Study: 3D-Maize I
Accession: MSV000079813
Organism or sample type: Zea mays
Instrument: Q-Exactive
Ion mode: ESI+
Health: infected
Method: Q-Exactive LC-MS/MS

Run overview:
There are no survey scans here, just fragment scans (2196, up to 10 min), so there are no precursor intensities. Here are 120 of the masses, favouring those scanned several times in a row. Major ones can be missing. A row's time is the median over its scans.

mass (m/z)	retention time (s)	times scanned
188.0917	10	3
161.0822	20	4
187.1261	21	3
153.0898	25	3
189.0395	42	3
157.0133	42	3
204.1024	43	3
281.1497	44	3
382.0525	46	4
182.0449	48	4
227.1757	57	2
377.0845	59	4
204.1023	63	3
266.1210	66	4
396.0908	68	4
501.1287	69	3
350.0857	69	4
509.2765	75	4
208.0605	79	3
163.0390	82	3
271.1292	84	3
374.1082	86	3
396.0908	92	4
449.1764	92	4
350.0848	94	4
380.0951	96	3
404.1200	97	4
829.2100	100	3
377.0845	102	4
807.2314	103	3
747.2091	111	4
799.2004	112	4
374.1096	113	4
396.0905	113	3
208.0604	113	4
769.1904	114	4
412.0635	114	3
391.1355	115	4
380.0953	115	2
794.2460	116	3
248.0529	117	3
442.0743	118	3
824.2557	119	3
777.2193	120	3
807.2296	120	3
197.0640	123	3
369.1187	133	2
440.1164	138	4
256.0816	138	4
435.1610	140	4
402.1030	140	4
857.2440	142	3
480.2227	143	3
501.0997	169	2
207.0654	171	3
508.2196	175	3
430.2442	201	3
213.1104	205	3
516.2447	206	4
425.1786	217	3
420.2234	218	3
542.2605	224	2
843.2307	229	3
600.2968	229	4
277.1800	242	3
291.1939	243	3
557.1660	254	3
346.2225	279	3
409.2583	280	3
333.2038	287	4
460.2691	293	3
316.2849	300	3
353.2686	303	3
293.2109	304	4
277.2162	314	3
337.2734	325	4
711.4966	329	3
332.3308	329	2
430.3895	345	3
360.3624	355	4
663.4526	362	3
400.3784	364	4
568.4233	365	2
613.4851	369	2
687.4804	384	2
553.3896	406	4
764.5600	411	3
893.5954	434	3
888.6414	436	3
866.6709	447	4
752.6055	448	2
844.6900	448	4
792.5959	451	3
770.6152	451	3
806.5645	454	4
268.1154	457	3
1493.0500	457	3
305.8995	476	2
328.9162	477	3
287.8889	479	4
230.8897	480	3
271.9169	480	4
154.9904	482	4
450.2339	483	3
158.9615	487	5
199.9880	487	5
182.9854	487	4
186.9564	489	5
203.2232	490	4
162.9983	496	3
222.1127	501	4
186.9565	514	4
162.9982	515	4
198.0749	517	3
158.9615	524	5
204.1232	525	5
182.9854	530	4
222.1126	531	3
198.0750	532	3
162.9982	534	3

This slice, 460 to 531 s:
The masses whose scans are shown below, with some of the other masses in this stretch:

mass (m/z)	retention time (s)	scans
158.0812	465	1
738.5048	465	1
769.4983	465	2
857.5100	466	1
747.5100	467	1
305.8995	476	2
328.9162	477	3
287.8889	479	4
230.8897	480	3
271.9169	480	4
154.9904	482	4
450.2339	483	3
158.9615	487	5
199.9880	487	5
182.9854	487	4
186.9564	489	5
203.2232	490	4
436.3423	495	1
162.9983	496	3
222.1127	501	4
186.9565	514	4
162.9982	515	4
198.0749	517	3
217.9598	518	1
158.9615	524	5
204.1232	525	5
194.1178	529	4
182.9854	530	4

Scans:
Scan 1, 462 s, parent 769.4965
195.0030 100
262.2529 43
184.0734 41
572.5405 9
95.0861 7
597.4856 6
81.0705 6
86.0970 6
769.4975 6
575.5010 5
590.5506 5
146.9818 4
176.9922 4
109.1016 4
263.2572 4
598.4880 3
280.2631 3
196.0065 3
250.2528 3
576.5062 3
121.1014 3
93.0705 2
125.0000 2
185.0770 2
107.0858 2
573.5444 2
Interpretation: By mass alone: 95.0861 C7H11+, 86.0970 C5H12N+, 81.0705 C6H9+. No confident formula. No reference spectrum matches.

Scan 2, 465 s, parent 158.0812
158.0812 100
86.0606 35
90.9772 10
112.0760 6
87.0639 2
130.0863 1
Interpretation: The ion is C7H12NO3+. Estimated probability 1.00.
Peak formulas, by exact mass:
- 86.0606 C4H8NO+
- 112.0760 C6H10NO+
- 158.0812 C7H12NO3+ precursor

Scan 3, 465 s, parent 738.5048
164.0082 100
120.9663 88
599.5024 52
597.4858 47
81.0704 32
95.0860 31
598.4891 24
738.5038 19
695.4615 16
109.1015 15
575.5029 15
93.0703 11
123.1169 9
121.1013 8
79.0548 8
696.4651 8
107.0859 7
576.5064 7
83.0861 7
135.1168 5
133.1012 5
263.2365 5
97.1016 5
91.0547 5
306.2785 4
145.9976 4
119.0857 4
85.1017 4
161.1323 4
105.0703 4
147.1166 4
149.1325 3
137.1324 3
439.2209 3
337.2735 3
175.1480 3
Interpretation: C39H74NNaO8P+; most likely C39H74NO8P as [M+Na]+. No structure assigned. Estimated probability 0.95. Class: Glycerophospholipids.
Peak formulas, by exact mass:
- 79.0548 C6H7+
- 81.0704 C6H9+
- 83.0861 C6H11+
- 91.0547 C7H7+
- 93.0703 C7H9+
- 95.0860 C7H11+
- 97.1016 C7H13+
- 107.0859 C8H11+
- 109.1015 C8H13+
- 119.0857 C9H11+
- 121.1013 C9H13+
- 123.1169 C9H15+
- 133.1012 C10H13+
- 135.1168 C10H15+
- 145.9976 C2H6NNaO3P+
- 164.0082 C2H8NNaO4P+
- 263.2365 C18H31O+
- 597.4858 C37H66NaO4+
- 599.5024 C37H68NaO4+
- 695.4615 C37H69NaO8P+
- 738.5038 C39H74NNaO8P+ precursor

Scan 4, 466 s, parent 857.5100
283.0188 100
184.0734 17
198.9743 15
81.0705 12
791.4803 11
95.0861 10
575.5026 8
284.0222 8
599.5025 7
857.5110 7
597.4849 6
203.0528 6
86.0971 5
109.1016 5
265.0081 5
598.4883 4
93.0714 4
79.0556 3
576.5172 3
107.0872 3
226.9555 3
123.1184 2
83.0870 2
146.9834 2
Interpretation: C43H79NaO13P+; most likely C43H79O13P as [M+Na]+. No structure assigned. Estimated probability 0.92. Class: Glycerophospholipids.
Peak formulas, by exact mass:
- 81.0705 C6H9+
- 95.0861 C7H11+
- 109.1016 C8H13+
- 203.0528 C6H12NaO6+
- 265.0081 C6H11NaO8P+
- 283.0188 C6H13NaO9P+
- 857.5110 C43H79NaO13P+ precursor

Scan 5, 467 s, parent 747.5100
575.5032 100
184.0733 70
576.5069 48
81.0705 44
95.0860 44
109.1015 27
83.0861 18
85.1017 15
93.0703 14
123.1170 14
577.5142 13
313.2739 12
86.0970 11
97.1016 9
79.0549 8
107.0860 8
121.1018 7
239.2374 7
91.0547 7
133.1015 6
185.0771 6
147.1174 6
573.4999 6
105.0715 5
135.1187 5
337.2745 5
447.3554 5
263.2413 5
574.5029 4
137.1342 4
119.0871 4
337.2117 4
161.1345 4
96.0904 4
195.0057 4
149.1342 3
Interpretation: By mass alone: 147.1174 C11H15+, 133.1015 C10H13+, 123.1170 C9H15+, 121.1018 C9H13+, 109.1015 C8H13+, 107.0860 C8H11+, 97.1016 C7H13+, 95.0860 C7H11+, 93.0703 C7H9+, 91.0547 C7H7+, 86.0970 C5H12N+, 85.1017 C6H13+, 83.0861 C6H11+, 81.0705 C6H9+, 79.0549 C6H7+. No confident formula. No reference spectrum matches.

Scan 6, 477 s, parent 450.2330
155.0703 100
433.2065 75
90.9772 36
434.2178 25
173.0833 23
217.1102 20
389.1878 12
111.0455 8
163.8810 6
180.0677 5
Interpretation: The ion is C20H36NO10+. Estimated probability 0.99. Class: Carboxylic acids and derivatives.
Peak formulas, by exact mass:
- 155.0703 C8H11O3+
- 173.0833 C11H11NO+•
- 217.1102 C13H15NO2+•
- 433.2065 C20H33O10+

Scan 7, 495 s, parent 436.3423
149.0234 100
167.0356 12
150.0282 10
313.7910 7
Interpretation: C26H46NO4+; most likely C26H42O4 as [M+NH4]+. No structure assigned. Estimated probability 0.84. Class: Benzene and substituted derivatives.
Candidates for C26H42O4 [M+NH4]+, with the chance of each:
- Dinonyl phthalate, CCCCCCCCCOC(=O)c1ccccc1C(=O)OCCCCCCCCC (0.10)
- dinonan-2-yl benzene-1,3-dicarboxylate, CCCCCCCC(C)OC(=O)c1cccc(C(=O)OC(C)CCCCCCC)c1 (0.03)
- Di(2,6-dimethyl-4-heptyl) phthalate, CC(C)CC(CC(C)C)OC(=O)c1ccccc1C(=O)OC(CC(C)C)CC(C)C (0.03)
- none of these (0.84)
Peak formulas, by exact mass:
- 149.0234 C8H5O3+

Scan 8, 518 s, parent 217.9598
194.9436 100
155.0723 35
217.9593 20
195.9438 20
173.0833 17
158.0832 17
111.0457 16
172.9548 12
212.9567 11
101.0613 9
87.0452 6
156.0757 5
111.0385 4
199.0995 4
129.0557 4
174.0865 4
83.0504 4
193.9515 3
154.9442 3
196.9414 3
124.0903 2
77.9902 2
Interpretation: Likely inorganic or metal-containing ion. Estimated probability 0.80.

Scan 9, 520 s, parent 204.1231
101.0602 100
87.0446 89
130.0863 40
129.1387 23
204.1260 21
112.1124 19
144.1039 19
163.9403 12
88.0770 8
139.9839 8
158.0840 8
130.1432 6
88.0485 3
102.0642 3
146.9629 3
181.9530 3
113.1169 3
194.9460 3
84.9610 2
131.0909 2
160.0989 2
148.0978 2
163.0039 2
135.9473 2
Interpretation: The ion is C9H18NO4+. Estimated probability 0.99.
Peak formulas, by exact mass:
- 87.0446 C4H7O2+
- 101.0602 C5H9O2+
- 112.1124 C7H14N+
- 130.0863 C6H12NO2+

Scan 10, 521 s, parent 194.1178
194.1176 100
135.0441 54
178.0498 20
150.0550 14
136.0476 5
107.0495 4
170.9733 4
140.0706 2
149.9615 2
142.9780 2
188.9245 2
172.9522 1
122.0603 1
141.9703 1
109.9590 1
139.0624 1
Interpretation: The ion is C11H16NO2+. Estimated probability 0.98.
Peak formulas, by exact mass:
- 107.0495 C7H7O+
- 135.0441 C8H7O2+
- 150.0550 C8H8NO2+
- 194.1176 C11H16NO2+ precursor

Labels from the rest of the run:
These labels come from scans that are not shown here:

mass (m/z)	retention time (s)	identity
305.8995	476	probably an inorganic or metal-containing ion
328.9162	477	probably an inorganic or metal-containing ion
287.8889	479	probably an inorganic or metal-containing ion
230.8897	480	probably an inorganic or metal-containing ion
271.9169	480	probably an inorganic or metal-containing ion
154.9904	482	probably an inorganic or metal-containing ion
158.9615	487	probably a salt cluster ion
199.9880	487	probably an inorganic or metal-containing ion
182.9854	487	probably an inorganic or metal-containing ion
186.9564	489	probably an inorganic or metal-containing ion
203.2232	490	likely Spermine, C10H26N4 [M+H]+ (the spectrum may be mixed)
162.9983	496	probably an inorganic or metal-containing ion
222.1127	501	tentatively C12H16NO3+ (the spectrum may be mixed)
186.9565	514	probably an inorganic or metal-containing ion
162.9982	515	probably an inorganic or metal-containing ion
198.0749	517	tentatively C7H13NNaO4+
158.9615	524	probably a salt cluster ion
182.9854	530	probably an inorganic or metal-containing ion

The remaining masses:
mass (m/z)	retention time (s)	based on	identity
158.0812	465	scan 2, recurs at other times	C7H12NO3+ (perhaps background, or a peak's tail)
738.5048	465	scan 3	probably C39H74NO8P [M+Na]+
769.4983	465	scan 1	no label
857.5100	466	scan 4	probably C43H79O13P [M+Na]+
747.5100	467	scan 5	no label
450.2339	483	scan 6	C20H36NO10+
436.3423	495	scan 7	probably C26H42O4 [M+NH4]+
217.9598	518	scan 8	probably an inorganic or metal-containing ion
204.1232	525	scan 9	C9H18NO4+
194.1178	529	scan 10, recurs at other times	C11H16NO2+ (perhaps background, or a peak's tail)